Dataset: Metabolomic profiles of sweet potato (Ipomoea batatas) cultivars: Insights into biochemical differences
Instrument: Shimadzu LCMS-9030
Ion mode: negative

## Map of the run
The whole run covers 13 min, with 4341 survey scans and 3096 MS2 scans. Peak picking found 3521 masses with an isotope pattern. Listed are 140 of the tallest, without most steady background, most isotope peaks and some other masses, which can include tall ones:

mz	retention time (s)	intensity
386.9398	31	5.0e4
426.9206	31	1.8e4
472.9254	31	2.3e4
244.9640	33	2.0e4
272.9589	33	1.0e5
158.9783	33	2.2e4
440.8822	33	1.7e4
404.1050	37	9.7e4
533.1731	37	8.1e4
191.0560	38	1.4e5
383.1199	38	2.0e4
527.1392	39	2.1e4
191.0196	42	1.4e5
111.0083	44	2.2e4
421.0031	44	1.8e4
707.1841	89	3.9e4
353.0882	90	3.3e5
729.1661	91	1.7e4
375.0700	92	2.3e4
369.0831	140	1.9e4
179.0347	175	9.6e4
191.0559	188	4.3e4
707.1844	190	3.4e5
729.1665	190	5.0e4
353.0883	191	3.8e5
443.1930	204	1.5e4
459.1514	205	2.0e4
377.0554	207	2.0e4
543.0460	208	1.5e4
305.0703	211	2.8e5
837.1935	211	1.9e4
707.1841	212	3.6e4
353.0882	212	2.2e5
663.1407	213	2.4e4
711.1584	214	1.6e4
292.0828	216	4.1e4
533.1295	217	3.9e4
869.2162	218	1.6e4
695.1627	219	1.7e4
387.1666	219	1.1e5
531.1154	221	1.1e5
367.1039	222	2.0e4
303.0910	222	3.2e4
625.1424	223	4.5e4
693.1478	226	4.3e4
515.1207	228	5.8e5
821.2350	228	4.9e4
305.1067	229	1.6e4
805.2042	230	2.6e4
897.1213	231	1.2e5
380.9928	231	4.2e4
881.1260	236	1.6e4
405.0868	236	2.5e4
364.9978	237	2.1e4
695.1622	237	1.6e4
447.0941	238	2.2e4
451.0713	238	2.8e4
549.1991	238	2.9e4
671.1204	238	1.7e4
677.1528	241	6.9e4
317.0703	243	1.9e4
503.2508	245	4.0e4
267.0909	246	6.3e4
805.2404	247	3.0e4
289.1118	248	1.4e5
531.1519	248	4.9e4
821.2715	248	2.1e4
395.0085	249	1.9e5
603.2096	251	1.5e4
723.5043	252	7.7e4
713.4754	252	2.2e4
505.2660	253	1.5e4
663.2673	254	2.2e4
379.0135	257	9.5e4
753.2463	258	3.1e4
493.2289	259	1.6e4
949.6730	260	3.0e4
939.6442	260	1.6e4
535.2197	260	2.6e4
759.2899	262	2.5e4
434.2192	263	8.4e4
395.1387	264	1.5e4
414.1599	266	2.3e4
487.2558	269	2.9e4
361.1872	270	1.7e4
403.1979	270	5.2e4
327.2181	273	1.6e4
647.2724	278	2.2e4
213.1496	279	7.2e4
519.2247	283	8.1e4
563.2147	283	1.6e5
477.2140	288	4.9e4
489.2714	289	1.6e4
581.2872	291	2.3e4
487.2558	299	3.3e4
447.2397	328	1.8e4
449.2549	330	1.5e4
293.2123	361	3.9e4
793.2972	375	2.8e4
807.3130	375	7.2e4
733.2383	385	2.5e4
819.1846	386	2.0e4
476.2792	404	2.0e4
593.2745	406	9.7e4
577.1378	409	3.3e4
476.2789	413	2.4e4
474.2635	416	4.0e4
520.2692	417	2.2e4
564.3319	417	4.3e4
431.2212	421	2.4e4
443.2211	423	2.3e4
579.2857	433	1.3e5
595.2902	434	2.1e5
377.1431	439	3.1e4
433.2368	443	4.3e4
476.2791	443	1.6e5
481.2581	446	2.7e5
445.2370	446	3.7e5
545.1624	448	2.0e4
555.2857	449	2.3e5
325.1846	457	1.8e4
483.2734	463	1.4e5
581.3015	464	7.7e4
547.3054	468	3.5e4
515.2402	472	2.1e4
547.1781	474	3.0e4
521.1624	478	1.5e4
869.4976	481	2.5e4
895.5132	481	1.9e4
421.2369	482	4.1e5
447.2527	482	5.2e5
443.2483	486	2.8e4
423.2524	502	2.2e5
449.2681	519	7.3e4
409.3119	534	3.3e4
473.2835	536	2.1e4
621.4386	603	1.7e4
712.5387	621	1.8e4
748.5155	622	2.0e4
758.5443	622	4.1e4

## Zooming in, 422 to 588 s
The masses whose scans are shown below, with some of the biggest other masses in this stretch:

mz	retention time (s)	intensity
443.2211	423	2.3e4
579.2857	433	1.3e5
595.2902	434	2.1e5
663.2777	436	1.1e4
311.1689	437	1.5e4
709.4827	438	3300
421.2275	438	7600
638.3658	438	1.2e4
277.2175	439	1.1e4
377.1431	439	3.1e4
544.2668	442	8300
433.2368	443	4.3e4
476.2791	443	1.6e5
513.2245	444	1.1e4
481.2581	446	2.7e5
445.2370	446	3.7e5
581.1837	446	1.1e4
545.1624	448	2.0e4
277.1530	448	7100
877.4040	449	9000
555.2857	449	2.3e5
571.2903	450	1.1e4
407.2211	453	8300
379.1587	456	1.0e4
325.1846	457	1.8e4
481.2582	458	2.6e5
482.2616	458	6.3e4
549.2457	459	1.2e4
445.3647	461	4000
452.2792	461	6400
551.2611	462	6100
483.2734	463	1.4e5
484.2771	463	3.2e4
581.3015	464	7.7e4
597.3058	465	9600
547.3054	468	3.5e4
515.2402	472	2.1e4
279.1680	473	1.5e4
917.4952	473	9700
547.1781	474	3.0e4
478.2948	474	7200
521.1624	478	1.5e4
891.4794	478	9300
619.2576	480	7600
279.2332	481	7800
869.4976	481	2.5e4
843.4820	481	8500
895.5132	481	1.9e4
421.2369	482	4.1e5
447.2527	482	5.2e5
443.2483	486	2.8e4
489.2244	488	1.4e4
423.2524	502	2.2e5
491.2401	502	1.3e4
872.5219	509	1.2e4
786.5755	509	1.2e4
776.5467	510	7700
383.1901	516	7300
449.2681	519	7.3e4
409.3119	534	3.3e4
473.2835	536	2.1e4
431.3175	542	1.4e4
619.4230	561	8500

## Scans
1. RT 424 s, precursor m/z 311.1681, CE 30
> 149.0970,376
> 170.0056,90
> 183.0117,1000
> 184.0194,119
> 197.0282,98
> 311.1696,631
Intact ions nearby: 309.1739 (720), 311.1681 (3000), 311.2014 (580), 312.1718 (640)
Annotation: Tentative composition C17H27O3S-. (p = 0.53). Likely class: Benzene and substituted derivatives.
Peak formulas, by exact mass:
- 149.0970 = C10H13O-
- 183.0117 = C8H7O3S-
- 184.0194 = C8H8O3S-•
- 197.0282 = C9H9O3S-
- 311.1696 = precursor
Candidates for C17H28O3S [M-H]-, with the chance of each:
- 0.42 4-undecylbenzenesulfonic acid, CCCCCCCCCCCc1ccc(S(=O)(=O)O)cc1
- 0.58 none of these

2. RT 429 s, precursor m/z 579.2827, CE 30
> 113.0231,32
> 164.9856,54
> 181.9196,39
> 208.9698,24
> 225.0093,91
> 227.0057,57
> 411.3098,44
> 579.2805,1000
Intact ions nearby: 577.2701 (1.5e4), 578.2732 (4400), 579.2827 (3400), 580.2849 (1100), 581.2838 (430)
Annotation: The ion is C27H47O11S-. A better scan would help confirm this.

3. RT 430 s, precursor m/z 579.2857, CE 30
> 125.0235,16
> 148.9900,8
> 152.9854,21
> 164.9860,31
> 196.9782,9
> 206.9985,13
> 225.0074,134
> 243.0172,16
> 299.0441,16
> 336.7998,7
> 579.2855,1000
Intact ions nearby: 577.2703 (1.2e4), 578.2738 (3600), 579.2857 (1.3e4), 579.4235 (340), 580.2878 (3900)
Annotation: Likely the lipid SQMG 18:2 (C27H48O11S, [M-H]-). (p = 0.73).
Peak formulas, by exact mass:
- 125.0235 = C6H5O3-
- 152.9854 = C3H5O5S-
- 164.9860 = C4H5O5S-
- 225.0074 = C6H9O7S-
- 243.0172 = C6H11O8S-
- 299.0441 = C9H15O9S-
- 579.2855 = precursor

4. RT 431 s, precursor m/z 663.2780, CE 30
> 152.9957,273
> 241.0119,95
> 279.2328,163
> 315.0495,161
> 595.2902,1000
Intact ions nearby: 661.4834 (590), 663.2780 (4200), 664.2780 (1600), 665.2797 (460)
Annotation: Likely the lipid LPI 18:2 (C27H49O12P, [M-H+HCOONa]-). Another ion of the same compound would help confirm this. (p = 0.87).
Peak formulas, by exact mass:
- 279.2328 = C18H31O2-
- 595.2902 = C27H48O12P- (loss of CHNaO2)

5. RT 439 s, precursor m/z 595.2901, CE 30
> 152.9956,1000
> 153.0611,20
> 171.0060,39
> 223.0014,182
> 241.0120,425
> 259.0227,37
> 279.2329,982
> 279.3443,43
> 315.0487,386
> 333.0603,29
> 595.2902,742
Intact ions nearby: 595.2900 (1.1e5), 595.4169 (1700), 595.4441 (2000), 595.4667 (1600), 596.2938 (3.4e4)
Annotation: Comes out with scan 4, and together they fit one molecule, C27H49O12P, as [M-H+HCOONa]- there and [M-H]- here. Level 3: LPI 18:2 | C27H49O12P | [M-H]-.
Peak formulas, by exact mass:
- 152.9956 = C3H6O5P-
- 223.0014 = C6H8O7P-
- 241.0120 = C6H10O8P-
- 279.2329 = C18H31O2-
- 315.0487 = C9H16O10P-
- 595.2902 = precursor

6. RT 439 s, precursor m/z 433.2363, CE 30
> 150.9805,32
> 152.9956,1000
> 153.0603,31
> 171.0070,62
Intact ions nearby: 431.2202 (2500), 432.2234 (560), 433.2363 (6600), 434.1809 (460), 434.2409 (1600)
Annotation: Likely the lipid LPA 18:2 (C21H39O7P, [M-H]-). (p = 0.83).
Peak formulas, by exact mass:
- 152.9956 = C3H6O5P-
- 171.0070 = C3H8O6P-

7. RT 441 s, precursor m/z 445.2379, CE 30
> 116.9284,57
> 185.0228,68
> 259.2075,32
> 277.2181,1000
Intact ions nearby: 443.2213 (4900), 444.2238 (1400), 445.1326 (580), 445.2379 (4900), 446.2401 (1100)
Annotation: Tentative composition C22H38O7P-. Another ion of the same compound would help confirm this. (p = 0.75).
Peak formulas, by exact mass:
- 185.0228 = C4H10O6P-
- 277.2181 = C18H29O2-

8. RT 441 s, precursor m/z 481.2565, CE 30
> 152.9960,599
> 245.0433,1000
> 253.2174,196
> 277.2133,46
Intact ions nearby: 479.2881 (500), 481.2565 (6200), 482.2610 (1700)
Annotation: A weak lead: LPG 16:1, C22H43O9P, [M-H]-. (p = 0.51).
Peak formulas, by exact mass:
- 152.9960 = C3H6O5P-
- 245.0433 = C6H14O8P-
- 253.2174 = C16H29O2-

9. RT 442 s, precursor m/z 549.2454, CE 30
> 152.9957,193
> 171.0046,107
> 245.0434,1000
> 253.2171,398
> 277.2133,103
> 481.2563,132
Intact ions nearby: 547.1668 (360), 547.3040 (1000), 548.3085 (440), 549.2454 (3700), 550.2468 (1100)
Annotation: Likely the lipid LPA 18:1 (C21H41O7P, [M+CF3COO]-). Another ion of the same compound would help confirm this. (p = 0.76).
Peak formulas, by exact mass:
- 253.2171 = C16H29O2-

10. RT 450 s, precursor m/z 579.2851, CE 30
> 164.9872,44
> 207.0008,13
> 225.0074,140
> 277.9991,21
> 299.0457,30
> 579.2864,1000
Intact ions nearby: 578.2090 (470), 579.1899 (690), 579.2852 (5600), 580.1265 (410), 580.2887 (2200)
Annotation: A weak lead: SQMG 18:2, C27H48O11S, [M-H]-. A better scan would help confirm this. (p = 0.68).
Peak formulas, by exact mass:
- 225.0074 = C6H9O7S-
- 579.2864 = precursor

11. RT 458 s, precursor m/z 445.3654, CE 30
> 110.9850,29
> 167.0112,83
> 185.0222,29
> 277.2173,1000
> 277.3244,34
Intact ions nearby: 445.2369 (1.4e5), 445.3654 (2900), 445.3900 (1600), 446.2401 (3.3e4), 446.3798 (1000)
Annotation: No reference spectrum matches. Formula candidates: C24H49N2O5- 0.13. The spectrum may be mixed.

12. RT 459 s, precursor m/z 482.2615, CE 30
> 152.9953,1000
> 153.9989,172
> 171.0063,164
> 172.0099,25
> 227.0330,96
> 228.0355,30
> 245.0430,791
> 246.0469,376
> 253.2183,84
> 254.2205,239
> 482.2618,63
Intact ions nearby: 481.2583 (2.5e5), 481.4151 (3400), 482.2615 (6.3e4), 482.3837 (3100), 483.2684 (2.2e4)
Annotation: Likely the lipid LPG 16:1 (C22H43O9P, [M-H]-). What was isolated is the M+1 isotope of that ion. (p = 0.71)

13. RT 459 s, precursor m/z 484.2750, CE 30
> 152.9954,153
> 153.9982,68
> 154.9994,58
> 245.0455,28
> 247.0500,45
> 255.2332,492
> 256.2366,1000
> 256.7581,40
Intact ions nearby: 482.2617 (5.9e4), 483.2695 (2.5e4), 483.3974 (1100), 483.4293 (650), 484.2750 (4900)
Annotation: The ion is C22H44O9P-. What was isolated is the M+1 isotope of that ion.

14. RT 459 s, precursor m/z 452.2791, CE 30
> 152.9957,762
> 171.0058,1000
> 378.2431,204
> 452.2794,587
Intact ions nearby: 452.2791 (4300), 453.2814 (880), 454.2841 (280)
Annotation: The ion is C21H43NO7P-. (p = 1.00). Likely class: Glycerophospholipids.
Peak formulas, by exact mass:
- 152.9957 = C3H6O5P-
- 171.0058 = C3H8O6P-
- 452.2794 = precursor

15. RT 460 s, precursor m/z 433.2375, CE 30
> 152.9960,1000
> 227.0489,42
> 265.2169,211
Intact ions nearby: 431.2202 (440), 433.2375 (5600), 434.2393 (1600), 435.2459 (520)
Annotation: Likely the lipid LPA 18:2 (C21H39O7P, [M-H]-). (p = 0.83).
Peak formulas, by exact mass:
- 152.9960 = C3H6O5P-
- 265.2169 = C17H29O2-

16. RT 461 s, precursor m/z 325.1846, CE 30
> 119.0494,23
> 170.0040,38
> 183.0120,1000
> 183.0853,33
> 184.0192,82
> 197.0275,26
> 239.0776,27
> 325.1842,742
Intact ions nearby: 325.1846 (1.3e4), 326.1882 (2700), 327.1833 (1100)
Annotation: Tentatively 4-dodecan-6-ylbenzenesulfonic acid, CCCCCCC(CCCCC)c1ccc(S(=O)(=O)O)cc1 or a related isomer (C18H30O3S, [M-H]-). (p = 0.52). Likely class: Benzene and substituted derivatives.
Peak formulas, by exact mass:
- 183.0120 = C8H7O3S-
- 325.1842 = precursor

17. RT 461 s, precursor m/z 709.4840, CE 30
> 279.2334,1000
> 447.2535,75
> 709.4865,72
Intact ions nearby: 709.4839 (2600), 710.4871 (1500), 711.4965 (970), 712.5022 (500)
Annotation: C40H70O8P-; most likely C40H71O8P as [M-H]-. No structure assigned. (p = 0.98). Likely class: Glycerophospholipids.
Peak formulas, by exact mass:
- 279.2334 = C18H31O2-
- 709.4865 = precursor
Candidates for C40H71O8P [M-H]-, with the chance of each:
- 0.25 CCC=CCC=CCC=CCCCCCCCC(=O)OC(COC(=O)CCCCCCCC=CCCCCCCCC)COP(=O)(O)OC
- 0.07 CCC=CCC=CCC=CCCCCCCCCCC(=O)OC(COC(=O)CCCCCCCC=CCCCCCC)COP(=O)(O)OC
- 0.06 CCCCC=CCC=CCCCCCCCC(=O)OCC(COP(=O)(O)OCC)OC(=O)CCCCCCCC=CCC=CCCCCC
- 0.04 CCCC=CCC=CCCCCCCCC(=O)OCC(COP(=O)(O)OCCC)OC(=O)CCCCCCCC=CCC=CCCCCC
- 0.58 none of these

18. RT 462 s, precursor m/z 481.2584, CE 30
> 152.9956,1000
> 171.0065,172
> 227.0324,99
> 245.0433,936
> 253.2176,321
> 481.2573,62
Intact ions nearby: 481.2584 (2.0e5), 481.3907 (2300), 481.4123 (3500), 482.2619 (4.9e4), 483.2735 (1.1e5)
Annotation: This mass peaks at the same time as that of scan 9, and together they fit one molecule, C21H41O7P, as [M+CF3COO]- there and [M+HCOO]- here. Going by this scan only: Fragments are those of a lysophosphatidylglycerol. Mass fits LPG 16:1, C22H43O9P, as [M-H]-.
Peak formulas, by exact mass:
- 152.9956 = C3H6O5P-
- 171.0065 = C3H8O6P-
- 227.0324 = C6H12O7P-
- 245.0433 = C6H14O8P-
- 253.2176 = C16H29O2-
- 481.2573 = precursor

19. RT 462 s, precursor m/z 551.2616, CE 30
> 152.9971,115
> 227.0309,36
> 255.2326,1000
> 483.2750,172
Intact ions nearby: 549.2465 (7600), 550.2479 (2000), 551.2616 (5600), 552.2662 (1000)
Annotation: Likely the lipid LPG 16:0 (C22H45O9P, [M-H+HCOONa]-). Another ion of the same compound would help confirm this. (p = 0.75).
Peak formulas, by exact mass:
- 255.2326 = C16H31O2-

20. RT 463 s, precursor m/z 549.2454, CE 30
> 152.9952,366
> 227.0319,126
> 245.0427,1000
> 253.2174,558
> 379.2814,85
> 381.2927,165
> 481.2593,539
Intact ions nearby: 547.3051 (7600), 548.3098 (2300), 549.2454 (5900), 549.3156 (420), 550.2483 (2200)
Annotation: Likely the lipid LPA 18:1 (C21H41O7P, [M+CF3COO]-). Another ion of the same compound would help confirm this. (p = 0.71).
Peak formulas, by exact mass:
- 253.2174 = C16H29O2-
- 379.2814 = C21H38F3O2-

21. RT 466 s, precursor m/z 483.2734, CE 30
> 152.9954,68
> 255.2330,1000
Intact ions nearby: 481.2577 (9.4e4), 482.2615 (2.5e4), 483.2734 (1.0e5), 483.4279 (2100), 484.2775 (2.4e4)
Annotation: Appears at about the same time as scan 19, and together they fit one molecule, C22H45O9P, as [M-H+HCOONa]- there and [M-H]- here. Likely the lipid LPG 16:0 (C22H45O9P, [M-H]-). (p = 0.81).
Peak formulas, by exact mass:
- 152.9954 = C3H6O5P-
- 255.2330 = C16H31O2-

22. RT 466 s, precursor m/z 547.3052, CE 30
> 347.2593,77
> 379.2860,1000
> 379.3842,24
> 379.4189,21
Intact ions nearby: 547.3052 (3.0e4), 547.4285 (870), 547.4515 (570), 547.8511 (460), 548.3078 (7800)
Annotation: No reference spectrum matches. Formula candidates: C27H48O9P- 0.81. If right, neutral C27H49O9P, [M-H]-. If C27H48O9P-: assigned ions: 379.2860 C23H39O4-, 347.2593 C22H35O3-.

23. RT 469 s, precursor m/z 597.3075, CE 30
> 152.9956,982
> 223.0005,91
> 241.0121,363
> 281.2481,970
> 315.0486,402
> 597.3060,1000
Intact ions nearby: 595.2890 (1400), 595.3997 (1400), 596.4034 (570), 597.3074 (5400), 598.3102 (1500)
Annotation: Level 3: LPI 18:1 | C27H51O12P | [M-H]-.
Peak formulas, by exact mass:
- 152.9956 = C3H6O5P-
- 223.0005 = C6H8O7P-
- 241.0121 = C6H10O8P-
- 281.2481 = C18H33O2-
- 315.0486 = C9H16O10P-
- 597.3060 = precursor

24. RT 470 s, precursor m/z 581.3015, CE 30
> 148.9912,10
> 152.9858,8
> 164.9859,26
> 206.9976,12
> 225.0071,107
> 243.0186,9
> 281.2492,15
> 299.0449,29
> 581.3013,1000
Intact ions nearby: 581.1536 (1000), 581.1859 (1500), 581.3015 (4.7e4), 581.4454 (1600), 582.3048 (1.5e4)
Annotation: A weak lead: SQMG 18:1, C27H50O11S, [M-H]-. (p = 0.59).
Peak formulas, by exact mass:
- 148.9912 = C4H5O4S-
- 152.9858 = C3H5O5S-
- 164.9859 = C4H5O5S-
- 206.9976 = C6H7O6S-
- 225.0071 = C6H9O7S-
- 243.0186 = C6H11O8S-
- 281.2492 = C18H33O2-
- 299.0449 = C9H15O9S-
- 581.3013 = precursor

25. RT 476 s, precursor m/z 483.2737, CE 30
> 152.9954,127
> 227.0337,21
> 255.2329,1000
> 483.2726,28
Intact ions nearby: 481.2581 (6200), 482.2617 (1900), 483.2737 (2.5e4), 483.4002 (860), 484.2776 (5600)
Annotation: This mass peaks at the same time as that of scan 19, and together they fit one molecule, C22H45O9P, as [M-H+HCOONa]- there and [M-H]- here. lysophosphatidylglycerol; LPG 16:0; C22H45O9P; [M-H]-.
Peak formulas, by exact mass:
- 152.9954 = C3H6O5P-
- 255.2329 = C16H31O2-
- 483.2726 = precursor

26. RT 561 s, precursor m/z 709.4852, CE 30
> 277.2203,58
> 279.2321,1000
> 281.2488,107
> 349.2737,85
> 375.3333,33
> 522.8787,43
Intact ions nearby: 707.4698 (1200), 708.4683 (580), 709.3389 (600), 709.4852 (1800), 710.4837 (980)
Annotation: C40H70O8P-; most likely C40H71O8P as [M-H]-. No structure assigned. (p = 0.97). Likely class: Glycerophospholipids.
Peak formulas, by exact mass:
- 279.2321 = C18H31O2-
- 281.2488 = C18H33O2-
- 349.2737 = C22H37O3-
Candidates for C40H71O8P [M-H]-, with the chance of each:
- 0.25 CCC=CCC=CCC=CCCCCCCCC(=O)OC(COC(=O)CCCCCCCC=CCCCCCCCC)COP(=O)(O)OC
- 0.07 CCC=CCC=CCC=CCCCCCCCCCC(=O)OC(COC(=O)CCCCCCCC=CCCCCCC)COP(=O)(O)OC
- 0.06 CCCCC=CCC=CCCCCCCCC(=O)OCC(COP(=O)(O)OCC)OC(=O)CCCCCCCC=CCC=CCCCCC
- 0.04 CCCC=CCC=CCCCCCCCC(=O)OCC(COP(=O)(O)OCCC)OC(=O)CCCCCCCC=CCC=CCCCCC
- 0.58 none of these

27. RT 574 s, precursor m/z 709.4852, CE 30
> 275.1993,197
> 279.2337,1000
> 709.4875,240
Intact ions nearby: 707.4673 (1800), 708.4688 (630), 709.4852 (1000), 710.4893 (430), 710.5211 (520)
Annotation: [M-H]- of C40H71O8P; probably CCCCCC=CCC=CCCCCCCCC(=O)OCC(COP(=O)(O)OC)OC(=O)CCCCCCCC=CCC=CCCCCC or a near isomer. (p = 0.72). Likely class: Glycerophospholipids.
Peak formulas, by exact mass:
- 279.2337 = C18H31O2-
- 709.4875 = precursor
Candidates for C40H71O8P [M-H]-, with the chance of each:
- 0.06 CCCCCC=CCC=CCCCCCCCC(=O)OCC(COP(=O)(O)OC)OC(=O)CCCCCCCC=CCC=CCCCCC
- 0.06 CCCCC=CCC=CCCCCCCCC(=O)OCC(COP(=O)(O)OCC)OC(=O)CCCCCCCC=CCC=CCCCCC
- 0.04 CCCC=CCC=CCCCCCCCC(=O)OCC(COP(=O)(O)OCCC)OC(=O)CCCCCCCC=CCC=CCCCCC
- 0.84 none of these

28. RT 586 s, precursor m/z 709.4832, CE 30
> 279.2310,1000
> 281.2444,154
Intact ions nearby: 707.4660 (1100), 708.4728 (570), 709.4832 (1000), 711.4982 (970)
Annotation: Tentative composition C40H70O8P-. A better scan would help confirm this.

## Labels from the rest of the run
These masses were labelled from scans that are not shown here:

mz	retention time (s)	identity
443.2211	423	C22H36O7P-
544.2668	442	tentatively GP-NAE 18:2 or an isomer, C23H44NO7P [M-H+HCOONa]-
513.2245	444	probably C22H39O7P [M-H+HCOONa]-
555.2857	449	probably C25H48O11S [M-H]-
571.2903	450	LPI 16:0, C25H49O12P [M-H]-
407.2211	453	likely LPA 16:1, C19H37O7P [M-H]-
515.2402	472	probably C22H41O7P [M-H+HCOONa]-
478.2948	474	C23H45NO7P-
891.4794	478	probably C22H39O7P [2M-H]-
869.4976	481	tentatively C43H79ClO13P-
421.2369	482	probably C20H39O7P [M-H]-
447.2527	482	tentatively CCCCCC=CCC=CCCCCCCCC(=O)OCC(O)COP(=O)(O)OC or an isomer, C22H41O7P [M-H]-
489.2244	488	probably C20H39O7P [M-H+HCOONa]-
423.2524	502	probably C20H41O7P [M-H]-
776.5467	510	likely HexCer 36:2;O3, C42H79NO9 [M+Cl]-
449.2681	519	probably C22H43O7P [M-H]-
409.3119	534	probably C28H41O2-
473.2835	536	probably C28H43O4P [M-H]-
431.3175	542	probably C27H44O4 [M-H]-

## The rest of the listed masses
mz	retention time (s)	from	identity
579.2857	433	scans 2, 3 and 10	likely SQMG 18:2, C27H48O11S [M-H]-
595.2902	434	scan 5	LPI 18:2, C27H49O12P [M-H]-
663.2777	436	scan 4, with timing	probably [M-H+HCOONa]- of the molecule that gives 595.2902 (LPI 18:2)
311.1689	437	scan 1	tentatively C17H27O3S-
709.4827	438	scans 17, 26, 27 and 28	likely CCCCCC=CCC=CCCCCCCCC(=O)OCC(COP(=O)(O)OC)OC(=O)CCCCCCCC=CCC=CCCCCC or an isomer, C40H71O8P [M-H]-
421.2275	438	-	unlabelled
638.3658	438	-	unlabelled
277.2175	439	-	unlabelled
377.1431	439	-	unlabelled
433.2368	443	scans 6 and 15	likely LPA 18:2, C21H39O7P [M-H]-
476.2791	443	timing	probably [M-H]- of the molecule that gives 544.2668 (tentatively GP-NAE 18:2 or an isomer)
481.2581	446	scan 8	tentatively LPG 16:1, C22H43O9P [M-H]-
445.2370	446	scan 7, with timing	probably [M-H]- of the molecule that gives 513.2245 (C22H39O7P)
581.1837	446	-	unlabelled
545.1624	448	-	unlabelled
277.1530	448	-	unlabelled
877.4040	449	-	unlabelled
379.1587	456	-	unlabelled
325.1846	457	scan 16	tentatively 4-dodecan-6-ylbenzenesulfonic acid or an isomer, C18H30O3S [M-H]-, usually a lab contaminant
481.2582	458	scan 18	LPG 16:1, C22H43O9P [M-H]-
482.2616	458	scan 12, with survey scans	probably an isotope peak of 481.2582
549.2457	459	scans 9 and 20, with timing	likely LPA 18:1, C21H41O7P [M+CF3COO]-, though it may just be [M-H+HCOONa]- of the molecule that gives 481.2582 (LPG 16:1)
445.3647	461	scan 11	unlabelled
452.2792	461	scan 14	C21H43NO7P-
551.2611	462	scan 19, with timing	probably [M-H+HCOONa]- of the molecule that gives 483.2734 (likely LPG 16:0)
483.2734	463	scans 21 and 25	likely LPG 16:0, C22H45O9P [M-H]-
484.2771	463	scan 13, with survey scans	probably an isotope peak of 483.2734
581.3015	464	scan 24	tentatively SQMG 18:1, C27H50O11S [M-H]-
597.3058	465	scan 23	LPI 18:1, C27H51O12P [M-H]-
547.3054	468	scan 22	unlabelled
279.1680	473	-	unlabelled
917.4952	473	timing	probably [2M+Na-2H]- of the molecule that gives 515.2402 (C22H41O7P)
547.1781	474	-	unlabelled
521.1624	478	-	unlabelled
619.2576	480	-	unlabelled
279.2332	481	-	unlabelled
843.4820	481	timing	probably [2M-H]- of the molecule that gives 421.2369 (C20H39O7P)
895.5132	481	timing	probably [2M-H]- of the molecule that gives 447.2527 (tentatively CCCCCC=CCC=CCCCCCCCC(=O)OCC(O)COP(=O)(O)OC or an isomer)
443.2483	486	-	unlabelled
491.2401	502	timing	probably [M-H+HCOONa]- of the molecule that gives 423.2524 (C20H41O7P)
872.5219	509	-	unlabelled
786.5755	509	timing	probably [M+HCOO]- of the molecule that gives 776.5467 (likely HexCer 36:2;O3)
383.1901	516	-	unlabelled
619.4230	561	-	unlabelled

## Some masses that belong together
- At 434 s, 2 masses probably come from one molecule, LPI 18:2 (C27H49O12P): 595.2902 [M-H]- and 663.2777 [M-H+HCOONa]-.
- At 442 s, 2 masses probably come from one molecule, tentatively GP-NAE 18:2 or an isomer (C23H44NO7P): 544.2668 [M-H+HCOONa]- and 476.2791 [M-H]-.
- At 444 s, 2 masses probably come from one molecule, C22H39O7P: 513.2245 [M-H+HCOONa]- and 445.2370 [M-H]-.
- At 463 s, 2 masses probably come from one molecule, likely LPG 16:0 (C22H45O9P): 483.2734 [M-H]- and 551.2611 [M-H+HCOONa]-.
- At 472 s, 2 masses probably come from one molecule, C22H41O7P: 515.2402 [M-H+HCOONa]- and 917.4952 [2M+Na-2H]-.
- At 482 s, 2 masses probably come from one molecule, tentatively CCCCCC=CCC=CCCCCCCCC(=O)OCC(O)COP(=O)(O)OC or an isomer (C22H41O7P): 447.2527 [M-H]- and 895.5132 [2M-H]-.
- At 482 s, 2 masses probably come from one molecule, C20H39O7P: 421.2369 [M-H]- and 843.4820 [2M-H]-.
- At 502 s, 2 masses probably come from one molecule, C20H41O7P: 423.2524 [M-H]- and 491.2401 [M-H+HCOONa]-.
- At 510 s, 2 masses probably come from one molecule, likely HexCer 36:2;O3 (C42H79NO9): 776.5467 [M+Cl]- and 786.5755 [M+HCOO]-.